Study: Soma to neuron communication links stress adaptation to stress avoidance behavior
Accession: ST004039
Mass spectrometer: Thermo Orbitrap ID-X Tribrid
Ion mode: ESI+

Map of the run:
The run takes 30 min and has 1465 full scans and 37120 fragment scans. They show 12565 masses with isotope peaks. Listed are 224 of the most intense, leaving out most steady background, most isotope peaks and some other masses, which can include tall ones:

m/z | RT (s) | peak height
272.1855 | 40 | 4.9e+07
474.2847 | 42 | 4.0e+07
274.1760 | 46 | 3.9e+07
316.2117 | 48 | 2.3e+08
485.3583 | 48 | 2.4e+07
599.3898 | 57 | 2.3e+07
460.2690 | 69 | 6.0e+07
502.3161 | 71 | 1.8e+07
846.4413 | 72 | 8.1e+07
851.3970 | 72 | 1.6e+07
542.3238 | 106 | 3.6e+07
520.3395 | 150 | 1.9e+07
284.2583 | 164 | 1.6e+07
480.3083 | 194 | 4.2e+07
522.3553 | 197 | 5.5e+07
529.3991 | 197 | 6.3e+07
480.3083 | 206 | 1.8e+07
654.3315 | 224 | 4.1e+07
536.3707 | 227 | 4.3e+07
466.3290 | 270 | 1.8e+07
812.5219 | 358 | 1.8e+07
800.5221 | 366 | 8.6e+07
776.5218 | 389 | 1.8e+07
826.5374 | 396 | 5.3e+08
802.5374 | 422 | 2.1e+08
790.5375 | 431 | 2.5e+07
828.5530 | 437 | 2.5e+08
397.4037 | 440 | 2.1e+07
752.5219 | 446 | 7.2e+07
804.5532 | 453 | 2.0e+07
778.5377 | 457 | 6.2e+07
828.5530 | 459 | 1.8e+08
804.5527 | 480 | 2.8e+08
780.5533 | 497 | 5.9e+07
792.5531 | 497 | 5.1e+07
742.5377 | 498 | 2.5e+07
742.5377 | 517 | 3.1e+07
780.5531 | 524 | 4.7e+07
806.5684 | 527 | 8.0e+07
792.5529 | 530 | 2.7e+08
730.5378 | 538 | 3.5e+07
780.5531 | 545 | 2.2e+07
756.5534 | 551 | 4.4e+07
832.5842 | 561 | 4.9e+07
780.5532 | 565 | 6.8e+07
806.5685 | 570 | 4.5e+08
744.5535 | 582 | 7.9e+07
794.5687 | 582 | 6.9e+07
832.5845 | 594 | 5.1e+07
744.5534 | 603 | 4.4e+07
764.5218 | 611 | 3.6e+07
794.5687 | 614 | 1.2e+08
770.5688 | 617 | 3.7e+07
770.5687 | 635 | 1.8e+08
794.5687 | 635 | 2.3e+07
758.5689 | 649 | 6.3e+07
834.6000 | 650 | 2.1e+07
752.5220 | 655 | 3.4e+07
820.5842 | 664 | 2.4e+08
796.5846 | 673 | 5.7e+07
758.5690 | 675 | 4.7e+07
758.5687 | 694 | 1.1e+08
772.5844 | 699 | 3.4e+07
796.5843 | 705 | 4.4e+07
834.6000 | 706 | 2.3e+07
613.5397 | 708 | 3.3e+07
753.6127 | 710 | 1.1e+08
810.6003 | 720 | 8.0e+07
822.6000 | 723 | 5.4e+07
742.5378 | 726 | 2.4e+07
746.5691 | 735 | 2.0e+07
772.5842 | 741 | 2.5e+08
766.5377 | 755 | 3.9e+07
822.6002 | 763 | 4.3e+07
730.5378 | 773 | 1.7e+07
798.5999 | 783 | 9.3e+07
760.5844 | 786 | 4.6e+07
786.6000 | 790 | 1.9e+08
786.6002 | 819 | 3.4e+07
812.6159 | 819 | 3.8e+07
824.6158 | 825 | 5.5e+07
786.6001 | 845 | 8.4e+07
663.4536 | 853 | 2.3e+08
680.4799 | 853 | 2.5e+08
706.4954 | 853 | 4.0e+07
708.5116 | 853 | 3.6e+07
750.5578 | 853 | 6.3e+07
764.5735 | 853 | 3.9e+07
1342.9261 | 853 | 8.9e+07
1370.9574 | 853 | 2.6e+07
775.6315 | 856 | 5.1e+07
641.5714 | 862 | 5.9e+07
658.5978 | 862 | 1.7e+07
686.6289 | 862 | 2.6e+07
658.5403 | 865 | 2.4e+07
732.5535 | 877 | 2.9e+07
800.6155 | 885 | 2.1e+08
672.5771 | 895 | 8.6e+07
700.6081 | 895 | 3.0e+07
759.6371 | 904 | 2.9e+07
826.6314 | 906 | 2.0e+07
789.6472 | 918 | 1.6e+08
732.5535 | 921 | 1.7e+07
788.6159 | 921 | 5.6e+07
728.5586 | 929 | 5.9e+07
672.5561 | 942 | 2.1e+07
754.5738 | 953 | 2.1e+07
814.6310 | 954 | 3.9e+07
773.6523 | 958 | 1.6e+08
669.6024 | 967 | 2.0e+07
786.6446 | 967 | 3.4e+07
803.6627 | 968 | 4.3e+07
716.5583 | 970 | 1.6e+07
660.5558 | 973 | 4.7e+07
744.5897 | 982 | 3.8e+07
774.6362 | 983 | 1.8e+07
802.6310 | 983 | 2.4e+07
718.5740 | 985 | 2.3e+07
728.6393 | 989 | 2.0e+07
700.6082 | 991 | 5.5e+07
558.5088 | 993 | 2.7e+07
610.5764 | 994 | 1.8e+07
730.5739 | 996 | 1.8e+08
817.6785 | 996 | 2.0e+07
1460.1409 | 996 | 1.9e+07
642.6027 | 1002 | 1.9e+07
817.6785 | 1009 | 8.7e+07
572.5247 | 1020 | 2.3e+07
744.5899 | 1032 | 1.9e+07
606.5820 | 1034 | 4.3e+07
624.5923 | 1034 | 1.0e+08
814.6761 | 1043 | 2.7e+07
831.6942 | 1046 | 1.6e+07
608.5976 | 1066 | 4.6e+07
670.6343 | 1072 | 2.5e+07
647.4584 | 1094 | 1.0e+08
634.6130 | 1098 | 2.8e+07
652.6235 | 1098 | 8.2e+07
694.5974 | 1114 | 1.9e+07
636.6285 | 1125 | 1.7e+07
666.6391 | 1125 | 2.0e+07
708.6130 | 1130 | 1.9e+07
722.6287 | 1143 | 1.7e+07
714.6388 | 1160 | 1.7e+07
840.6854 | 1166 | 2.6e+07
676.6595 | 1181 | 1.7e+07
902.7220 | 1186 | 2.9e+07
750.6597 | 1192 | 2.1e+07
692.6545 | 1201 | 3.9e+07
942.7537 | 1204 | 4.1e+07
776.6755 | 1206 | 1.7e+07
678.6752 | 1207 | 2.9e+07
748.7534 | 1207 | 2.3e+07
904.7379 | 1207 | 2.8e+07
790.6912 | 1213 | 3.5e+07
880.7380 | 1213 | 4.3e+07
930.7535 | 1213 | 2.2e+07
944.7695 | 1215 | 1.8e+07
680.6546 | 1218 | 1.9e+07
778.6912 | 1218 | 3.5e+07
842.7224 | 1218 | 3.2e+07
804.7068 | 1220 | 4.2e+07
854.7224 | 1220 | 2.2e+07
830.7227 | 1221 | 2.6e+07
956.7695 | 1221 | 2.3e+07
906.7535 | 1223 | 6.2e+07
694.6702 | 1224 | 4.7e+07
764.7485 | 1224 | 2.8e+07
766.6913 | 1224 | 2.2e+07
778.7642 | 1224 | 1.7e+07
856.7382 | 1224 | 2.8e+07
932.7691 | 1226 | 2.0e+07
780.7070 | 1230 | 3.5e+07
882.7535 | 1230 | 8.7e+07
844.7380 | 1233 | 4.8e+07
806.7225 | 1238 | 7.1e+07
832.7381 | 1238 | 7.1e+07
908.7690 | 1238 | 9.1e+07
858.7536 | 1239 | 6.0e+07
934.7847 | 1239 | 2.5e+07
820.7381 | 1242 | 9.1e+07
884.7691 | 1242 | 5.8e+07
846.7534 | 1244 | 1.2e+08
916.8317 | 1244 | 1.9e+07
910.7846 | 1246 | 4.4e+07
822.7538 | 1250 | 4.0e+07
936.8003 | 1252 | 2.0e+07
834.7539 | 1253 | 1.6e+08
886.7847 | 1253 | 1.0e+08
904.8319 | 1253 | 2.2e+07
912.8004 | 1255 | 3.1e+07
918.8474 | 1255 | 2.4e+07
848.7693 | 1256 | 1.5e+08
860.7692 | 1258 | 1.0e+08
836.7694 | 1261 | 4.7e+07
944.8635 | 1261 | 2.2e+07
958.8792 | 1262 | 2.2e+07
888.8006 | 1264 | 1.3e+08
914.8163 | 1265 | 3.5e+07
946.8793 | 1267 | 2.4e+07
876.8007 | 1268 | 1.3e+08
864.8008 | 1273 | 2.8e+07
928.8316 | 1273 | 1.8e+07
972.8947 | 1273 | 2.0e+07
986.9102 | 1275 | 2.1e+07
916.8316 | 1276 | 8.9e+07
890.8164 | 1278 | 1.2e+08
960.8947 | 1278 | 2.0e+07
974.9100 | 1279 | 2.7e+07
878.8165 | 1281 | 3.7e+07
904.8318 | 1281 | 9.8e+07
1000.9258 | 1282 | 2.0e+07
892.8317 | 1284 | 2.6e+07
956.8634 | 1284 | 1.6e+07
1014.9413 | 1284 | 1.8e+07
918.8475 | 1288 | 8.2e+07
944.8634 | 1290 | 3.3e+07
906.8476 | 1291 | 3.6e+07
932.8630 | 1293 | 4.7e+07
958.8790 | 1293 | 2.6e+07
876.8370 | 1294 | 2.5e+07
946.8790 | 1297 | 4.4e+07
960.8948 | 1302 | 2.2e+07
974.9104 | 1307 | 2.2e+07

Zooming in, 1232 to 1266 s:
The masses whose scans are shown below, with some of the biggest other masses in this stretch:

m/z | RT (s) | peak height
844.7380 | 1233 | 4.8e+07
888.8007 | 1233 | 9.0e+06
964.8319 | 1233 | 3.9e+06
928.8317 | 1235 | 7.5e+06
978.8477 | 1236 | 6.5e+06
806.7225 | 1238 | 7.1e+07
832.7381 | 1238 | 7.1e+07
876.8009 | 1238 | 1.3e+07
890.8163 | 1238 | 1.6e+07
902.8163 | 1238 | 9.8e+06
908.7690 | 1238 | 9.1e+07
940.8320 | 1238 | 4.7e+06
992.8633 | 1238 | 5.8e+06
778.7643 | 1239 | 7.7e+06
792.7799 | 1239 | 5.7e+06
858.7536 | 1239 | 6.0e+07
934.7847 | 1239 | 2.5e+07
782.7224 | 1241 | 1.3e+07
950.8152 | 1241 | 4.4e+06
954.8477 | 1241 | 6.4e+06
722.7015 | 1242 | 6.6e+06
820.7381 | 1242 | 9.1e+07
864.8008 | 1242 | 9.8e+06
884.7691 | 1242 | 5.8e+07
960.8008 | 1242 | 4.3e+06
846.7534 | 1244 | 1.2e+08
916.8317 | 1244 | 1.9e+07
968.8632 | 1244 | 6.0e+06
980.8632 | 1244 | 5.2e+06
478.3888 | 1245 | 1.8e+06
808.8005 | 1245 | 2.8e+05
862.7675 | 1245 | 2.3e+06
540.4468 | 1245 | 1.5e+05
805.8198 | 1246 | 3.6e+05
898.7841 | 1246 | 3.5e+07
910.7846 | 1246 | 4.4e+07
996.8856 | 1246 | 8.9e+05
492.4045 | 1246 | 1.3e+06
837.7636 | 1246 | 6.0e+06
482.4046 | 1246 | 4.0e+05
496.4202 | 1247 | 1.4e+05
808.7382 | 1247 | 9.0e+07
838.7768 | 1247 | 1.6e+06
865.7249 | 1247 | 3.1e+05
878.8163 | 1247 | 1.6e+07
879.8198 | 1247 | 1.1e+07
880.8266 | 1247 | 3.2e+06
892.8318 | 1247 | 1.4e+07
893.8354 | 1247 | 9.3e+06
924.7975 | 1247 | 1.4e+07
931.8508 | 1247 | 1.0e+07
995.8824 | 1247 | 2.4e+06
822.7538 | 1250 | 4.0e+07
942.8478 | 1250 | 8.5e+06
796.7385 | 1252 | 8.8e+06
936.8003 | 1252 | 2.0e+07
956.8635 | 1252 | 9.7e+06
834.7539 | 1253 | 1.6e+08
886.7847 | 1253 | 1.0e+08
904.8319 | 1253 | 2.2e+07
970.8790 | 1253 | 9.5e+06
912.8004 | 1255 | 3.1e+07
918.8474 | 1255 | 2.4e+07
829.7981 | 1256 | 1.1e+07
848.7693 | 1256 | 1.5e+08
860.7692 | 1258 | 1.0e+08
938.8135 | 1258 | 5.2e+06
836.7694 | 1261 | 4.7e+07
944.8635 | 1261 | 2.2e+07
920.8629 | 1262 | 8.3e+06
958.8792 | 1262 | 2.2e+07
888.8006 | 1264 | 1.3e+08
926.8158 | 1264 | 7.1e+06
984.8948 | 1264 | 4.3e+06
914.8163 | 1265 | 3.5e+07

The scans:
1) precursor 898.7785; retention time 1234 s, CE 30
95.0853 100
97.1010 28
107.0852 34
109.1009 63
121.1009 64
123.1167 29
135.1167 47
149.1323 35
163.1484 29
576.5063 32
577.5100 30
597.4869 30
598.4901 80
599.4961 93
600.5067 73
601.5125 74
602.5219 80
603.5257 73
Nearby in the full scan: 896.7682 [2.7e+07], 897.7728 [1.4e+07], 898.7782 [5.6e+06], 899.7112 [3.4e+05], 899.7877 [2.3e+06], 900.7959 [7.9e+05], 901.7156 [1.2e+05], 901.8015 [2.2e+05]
Fragments with one fitting formula: 149.1323 C11H17+, 135.1167 C10H15+, 121.1009 C9H13+, 109.1009 C8H13+, 95.0853 C7H11+. Formula: undetermined. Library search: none.

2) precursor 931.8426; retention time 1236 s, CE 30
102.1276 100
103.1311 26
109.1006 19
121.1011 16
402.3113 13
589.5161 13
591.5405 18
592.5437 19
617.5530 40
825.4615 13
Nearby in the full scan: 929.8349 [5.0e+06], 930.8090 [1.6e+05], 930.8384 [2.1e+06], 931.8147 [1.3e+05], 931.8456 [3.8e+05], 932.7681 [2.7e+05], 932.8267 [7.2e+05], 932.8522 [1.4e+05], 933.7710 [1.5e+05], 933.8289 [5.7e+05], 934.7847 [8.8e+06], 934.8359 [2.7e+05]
Tentative composition C58H111N2O6+. This ion alone may not settle the call.

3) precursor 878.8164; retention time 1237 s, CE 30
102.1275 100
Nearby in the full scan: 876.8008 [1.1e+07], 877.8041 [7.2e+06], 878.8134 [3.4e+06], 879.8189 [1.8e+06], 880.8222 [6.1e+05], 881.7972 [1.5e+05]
Tentative composition C55H108NO6+.

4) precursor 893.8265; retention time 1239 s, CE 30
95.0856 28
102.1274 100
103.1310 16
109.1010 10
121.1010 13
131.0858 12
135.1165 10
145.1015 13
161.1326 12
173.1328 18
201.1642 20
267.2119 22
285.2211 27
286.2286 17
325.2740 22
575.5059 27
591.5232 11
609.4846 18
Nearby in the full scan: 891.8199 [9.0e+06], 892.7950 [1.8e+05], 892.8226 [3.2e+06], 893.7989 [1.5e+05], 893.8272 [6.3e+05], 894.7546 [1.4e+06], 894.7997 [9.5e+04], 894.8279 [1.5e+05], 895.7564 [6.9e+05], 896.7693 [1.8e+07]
Composition C55H109N2O6+; not identified further. This ion alone may not settle the call.

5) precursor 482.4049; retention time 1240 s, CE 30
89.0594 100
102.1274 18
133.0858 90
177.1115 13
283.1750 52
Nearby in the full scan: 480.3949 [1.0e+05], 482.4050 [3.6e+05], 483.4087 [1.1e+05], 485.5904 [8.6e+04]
Ion C25H56NO7+, likely [M+NH4]+ of C25H52O7; structure open. Likely class: Organooxygen compounds.
Possible structures for C25H52O7 [M+NH4]+ (probability):
CCCCCCCCCCCCCOCCOCCOCCOCCOCCOCCO, p=28%
CCCCCCCCCCCC(C)OCCOCCOCCOCCOCCOCCO (in silico), p=6%
other, p=66%

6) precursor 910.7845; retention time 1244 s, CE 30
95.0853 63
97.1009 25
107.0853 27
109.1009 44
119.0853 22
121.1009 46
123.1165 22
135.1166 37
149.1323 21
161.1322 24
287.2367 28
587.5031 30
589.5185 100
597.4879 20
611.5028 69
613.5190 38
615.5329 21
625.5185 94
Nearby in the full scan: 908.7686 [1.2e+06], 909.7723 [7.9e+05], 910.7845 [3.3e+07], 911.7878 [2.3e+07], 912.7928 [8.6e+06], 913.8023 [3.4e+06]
[M+NH4]+ of TG 55:6, C58H100O6 (rule-based lipid annotation).

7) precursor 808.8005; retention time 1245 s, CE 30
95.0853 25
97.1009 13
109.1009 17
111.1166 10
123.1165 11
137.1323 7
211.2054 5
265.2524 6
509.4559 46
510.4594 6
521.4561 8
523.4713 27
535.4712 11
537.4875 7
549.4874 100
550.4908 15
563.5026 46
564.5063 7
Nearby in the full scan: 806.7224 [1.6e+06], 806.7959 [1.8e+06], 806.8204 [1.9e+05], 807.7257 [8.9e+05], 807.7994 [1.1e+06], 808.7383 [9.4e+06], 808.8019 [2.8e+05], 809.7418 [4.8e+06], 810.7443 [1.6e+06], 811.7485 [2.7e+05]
Fragments with one fitting formula: 123.1165 C9H15+, 111.1166 C8H15+, 109.1009 C8H13+, 97.1009 C7H13+, 95.0853 C7H11+. Formula: undetermined. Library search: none. The spectrum may be mixed.

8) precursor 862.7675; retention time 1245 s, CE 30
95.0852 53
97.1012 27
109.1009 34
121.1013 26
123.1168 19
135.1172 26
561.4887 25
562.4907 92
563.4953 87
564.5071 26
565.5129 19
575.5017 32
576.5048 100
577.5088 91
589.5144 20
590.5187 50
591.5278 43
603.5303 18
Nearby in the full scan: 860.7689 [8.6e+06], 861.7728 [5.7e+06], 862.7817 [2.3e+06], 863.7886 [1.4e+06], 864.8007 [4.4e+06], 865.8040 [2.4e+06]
Fragments with one fitting formula: 123.1168 C9H15+, 121.1013 C9H13+, 109.1009 C8H13+, 97.1012 C7H13+, 95.0852 C7H11+. Formula: undetermined. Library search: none.

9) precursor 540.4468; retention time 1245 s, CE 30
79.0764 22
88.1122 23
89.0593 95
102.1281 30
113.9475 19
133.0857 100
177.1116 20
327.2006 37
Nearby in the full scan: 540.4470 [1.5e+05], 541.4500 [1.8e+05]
Fragments with one fitting formula: 133.0857 C6H13O3+, 89.0593 C4H9O2+, 88.1122 C5H14N+. Formula: undetermined. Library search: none.

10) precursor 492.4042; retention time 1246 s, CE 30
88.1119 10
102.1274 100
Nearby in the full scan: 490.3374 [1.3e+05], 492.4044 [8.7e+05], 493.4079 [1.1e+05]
Tentative composition C30H54NO4+.

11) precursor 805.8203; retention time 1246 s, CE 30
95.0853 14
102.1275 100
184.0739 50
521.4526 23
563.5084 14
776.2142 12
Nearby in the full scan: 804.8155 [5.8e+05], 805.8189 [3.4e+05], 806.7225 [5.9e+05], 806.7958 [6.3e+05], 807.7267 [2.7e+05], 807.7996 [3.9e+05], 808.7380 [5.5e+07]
Fragments with one fitting formula: 102.1275 C6H16N+, 95.0853 C7H11+. Formula: undetermined. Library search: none.

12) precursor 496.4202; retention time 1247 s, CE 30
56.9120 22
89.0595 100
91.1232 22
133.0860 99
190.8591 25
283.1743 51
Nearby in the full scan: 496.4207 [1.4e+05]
Ion C26H58NO7+, likely [M+NH4]+ of C26H54O7; structure open.

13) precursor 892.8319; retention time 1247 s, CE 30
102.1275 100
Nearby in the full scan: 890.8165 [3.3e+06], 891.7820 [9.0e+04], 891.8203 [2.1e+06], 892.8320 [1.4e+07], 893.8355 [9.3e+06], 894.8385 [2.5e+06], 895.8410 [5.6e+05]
Tentative composition C56H110NO6+. Likely class: Glycerolipids.

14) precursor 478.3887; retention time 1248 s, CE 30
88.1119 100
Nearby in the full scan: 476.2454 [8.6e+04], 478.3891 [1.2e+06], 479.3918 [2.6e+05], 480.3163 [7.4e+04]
Composition C29H52NO4+; not identified further. Likely class: Steroids and steroid derivatives.

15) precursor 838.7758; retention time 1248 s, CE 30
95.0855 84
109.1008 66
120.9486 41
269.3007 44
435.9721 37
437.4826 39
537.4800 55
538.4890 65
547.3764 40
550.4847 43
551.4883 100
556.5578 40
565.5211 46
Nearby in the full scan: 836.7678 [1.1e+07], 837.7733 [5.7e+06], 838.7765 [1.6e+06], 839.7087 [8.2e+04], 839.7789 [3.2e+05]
Tentative composition C52H102NO6+. What was isolated is the M+2 isotope of that ion.

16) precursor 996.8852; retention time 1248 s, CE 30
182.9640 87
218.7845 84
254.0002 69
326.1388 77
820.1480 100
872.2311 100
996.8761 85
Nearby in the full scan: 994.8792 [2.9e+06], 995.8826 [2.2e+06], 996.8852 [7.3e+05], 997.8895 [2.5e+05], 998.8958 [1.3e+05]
Tentative composition C64H116NO6+. What was isolated is the M+2 isotope of that ion.

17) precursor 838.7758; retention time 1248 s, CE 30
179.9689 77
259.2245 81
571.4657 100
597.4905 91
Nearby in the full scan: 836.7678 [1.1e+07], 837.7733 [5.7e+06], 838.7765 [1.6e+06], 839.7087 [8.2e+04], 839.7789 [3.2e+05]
Tentative composition C52H102NO6+. What was isolated is the M+2 isotope of that ion.

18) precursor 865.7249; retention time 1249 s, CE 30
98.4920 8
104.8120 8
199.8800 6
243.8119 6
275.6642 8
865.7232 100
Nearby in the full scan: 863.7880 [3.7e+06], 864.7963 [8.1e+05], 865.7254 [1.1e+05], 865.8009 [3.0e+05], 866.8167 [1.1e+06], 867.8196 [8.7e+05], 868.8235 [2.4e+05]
Tentative composition C54H98NaO6+. A better scan would help confirm this. The spectrum may be mixed.

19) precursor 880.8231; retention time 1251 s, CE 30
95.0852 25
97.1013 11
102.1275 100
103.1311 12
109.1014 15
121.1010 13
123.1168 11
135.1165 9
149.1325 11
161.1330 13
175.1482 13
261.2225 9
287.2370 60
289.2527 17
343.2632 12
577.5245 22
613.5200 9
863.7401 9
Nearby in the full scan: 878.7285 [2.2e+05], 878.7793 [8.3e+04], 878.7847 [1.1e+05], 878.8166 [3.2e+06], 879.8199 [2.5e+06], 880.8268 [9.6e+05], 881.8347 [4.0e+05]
Tentative composition C55H108NO6+. What was isolated is the M+2 isotope of that ion.

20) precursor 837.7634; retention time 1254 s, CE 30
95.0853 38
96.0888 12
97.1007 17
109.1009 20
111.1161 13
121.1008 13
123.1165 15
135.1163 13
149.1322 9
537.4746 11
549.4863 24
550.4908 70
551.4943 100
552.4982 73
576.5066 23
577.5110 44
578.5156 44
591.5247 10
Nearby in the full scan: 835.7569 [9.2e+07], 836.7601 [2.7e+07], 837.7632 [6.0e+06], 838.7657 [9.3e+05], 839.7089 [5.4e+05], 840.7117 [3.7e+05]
Composition C51H101N2O6+; not identified further. This ion alone may not settle the call.

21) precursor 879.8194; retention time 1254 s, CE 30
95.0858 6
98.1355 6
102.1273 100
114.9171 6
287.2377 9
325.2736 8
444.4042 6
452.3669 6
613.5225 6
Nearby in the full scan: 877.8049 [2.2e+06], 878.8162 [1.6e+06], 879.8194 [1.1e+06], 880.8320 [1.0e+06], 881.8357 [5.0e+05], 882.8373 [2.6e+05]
Tentative composition C55H108NO6+. What was isolated is the M+1 isotope of that ion.

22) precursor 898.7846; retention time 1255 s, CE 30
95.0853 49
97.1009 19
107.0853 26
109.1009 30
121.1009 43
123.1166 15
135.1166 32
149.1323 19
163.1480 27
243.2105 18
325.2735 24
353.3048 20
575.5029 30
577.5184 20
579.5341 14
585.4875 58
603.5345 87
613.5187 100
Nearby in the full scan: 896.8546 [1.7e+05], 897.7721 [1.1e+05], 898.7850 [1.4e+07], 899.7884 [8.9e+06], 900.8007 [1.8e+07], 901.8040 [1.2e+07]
[M+NH4]+ of TG 54:5, C57H100O6 (rule-based lipid annotation).

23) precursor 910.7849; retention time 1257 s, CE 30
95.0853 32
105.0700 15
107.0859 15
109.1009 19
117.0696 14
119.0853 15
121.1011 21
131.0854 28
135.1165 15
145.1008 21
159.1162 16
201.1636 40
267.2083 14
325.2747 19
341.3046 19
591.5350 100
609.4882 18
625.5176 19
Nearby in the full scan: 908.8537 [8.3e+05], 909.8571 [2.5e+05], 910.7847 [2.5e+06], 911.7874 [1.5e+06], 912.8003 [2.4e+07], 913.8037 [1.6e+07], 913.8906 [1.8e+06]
Ion C58H104NO6+, likely [M+NH4]+ of C58H100O6; structure open. Likely class: Glycerolipids.

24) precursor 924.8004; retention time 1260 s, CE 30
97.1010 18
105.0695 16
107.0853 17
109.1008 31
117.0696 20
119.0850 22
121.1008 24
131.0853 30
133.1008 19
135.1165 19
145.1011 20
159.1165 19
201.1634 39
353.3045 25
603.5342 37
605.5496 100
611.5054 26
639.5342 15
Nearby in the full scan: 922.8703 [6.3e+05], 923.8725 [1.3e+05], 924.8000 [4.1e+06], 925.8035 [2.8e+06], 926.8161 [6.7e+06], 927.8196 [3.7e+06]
Ion C59H106NO6+, likely [M+NH4]+ of C59H102O6; structure open. Likely class: Glycerolipids.

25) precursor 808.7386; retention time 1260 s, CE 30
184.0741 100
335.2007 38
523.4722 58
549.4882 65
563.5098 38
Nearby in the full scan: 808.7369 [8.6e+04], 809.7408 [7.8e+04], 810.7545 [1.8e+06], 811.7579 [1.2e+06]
[M+NH4]+ of TG 47:1, C50H94O6 (rule-based lipid annotation).

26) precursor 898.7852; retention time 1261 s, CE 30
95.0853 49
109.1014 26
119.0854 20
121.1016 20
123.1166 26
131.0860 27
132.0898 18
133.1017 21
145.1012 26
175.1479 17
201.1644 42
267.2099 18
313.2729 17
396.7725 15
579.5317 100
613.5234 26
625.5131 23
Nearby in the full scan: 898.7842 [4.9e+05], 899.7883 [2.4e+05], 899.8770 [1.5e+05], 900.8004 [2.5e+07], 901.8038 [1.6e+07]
Tentative composition C57H104NO6+.

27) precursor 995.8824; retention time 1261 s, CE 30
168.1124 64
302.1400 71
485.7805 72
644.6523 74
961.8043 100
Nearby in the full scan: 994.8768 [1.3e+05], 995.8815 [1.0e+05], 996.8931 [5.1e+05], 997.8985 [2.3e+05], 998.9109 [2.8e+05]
Tentative composition C64H116NO6+. What was isolated is the M+1 isotope of that ion.

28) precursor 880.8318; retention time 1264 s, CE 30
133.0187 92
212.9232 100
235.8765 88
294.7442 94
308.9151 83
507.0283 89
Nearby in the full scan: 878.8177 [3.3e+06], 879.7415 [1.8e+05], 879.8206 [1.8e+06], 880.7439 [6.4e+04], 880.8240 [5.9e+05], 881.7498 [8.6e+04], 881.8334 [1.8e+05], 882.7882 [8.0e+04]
Tentative composition C55H110NO6+. A better scan would help confirm this.

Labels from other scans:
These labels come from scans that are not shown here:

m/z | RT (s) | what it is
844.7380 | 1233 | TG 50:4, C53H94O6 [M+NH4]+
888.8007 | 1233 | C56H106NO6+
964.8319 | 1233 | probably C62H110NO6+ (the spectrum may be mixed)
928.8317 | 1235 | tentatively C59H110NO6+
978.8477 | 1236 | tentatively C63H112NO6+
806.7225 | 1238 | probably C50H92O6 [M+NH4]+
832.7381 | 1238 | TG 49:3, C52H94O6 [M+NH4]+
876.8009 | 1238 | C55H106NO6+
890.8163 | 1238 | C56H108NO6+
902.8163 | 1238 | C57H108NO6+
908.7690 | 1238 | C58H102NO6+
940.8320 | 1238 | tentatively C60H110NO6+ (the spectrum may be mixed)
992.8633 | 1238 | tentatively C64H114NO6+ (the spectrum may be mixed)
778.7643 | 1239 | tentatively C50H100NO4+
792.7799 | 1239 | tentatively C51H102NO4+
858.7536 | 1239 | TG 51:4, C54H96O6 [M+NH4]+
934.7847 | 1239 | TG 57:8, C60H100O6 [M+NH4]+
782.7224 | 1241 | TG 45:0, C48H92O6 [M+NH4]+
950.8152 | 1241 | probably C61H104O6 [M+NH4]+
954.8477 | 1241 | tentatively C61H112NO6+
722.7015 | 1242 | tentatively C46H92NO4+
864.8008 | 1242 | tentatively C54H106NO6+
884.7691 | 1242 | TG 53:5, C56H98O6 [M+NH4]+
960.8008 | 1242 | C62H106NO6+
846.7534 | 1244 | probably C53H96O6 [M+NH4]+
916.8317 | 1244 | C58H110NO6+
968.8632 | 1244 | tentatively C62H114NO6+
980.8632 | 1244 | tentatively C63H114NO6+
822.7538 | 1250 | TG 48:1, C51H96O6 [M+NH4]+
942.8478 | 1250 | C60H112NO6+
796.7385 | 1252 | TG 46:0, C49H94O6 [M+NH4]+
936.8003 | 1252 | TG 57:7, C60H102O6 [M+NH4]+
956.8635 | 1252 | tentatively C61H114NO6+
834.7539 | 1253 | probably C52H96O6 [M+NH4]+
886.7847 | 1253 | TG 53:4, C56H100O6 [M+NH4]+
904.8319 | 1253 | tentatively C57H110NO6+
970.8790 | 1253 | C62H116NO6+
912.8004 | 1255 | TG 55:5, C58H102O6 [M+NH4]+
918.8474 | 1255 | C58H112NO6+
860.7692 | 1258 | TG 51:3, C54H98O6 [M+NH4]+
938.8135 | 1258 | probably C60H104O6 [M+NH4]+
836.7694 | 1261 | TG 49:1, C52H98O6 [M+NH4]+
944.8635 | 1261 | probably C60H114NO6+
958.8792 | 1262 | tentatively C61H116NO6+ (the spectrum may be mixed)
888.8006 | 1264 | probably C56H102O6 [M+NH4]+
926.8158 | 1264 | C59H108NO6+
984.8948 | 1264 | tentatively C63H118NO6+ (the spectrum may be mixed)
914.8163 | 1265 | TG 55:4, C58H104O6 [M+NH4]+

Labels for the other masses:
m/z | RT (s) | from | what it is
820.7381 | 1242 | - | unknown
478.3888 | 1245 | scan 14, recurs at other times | C29H52NO4+ (perhaps background, or a peak's tail)
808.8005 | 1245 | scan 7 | unknown
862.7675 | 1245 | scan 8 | unknown
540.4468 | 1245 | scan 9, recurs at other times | unknown (perhaps background, or a peak's tail)
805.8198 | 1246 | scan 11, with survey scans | probably an isotope peak of 804.8157
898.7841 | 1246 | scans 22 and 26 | TG 54:5, C57H100O6 [M+NH4]+
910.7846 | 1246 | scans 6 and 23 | TG 55:6, C58H100O6 [M+NH4]+
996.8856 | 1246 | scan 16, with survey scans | probably an isotope peak of 994.8783
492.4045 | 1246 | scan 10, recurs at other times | tentatively C30H54NO4+ (perhaps background, or a peak's tail)
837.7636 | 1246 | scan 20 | probably C51H101N2O6+
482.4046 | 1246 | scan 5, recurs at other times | probably C25H52O7 [M+NH4]+ (perhaps background, or a peak's tail)
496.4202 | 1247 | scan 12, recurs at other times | probably C26H54O7 [M+NH4]+ (perhaps background, or a peak's tail)
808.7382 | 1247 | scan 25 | TG 47:1, C50H94O6 [M+NH4]+
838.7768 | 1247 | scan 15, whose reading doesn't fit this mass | unknown
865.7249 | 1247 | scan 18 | tentatively C54H98NaO6+ (the spectrum may be mixed)
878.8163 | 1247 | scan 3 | tentatively C55H108NO6+
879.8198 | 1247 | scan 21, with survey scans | probably an isotope peak of 878.8163
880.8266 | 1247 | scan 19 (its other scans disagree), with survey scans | probably an isotope peak of 878.8163
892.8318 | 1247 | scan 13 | tentatively C56H110NO6+
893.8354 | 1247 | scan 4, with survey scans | probably an isotope peak of 892.8318, and not the ion that its scan alone suggests
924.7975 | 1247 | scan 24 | probably C59H102O6 [M+NH4]+
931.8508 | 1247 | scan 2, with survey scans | probably an isotope peak of 930.8474, and not the ion that its scan alone suggests
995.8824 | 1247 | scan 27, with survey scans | probably an isotope peak of 994.8783
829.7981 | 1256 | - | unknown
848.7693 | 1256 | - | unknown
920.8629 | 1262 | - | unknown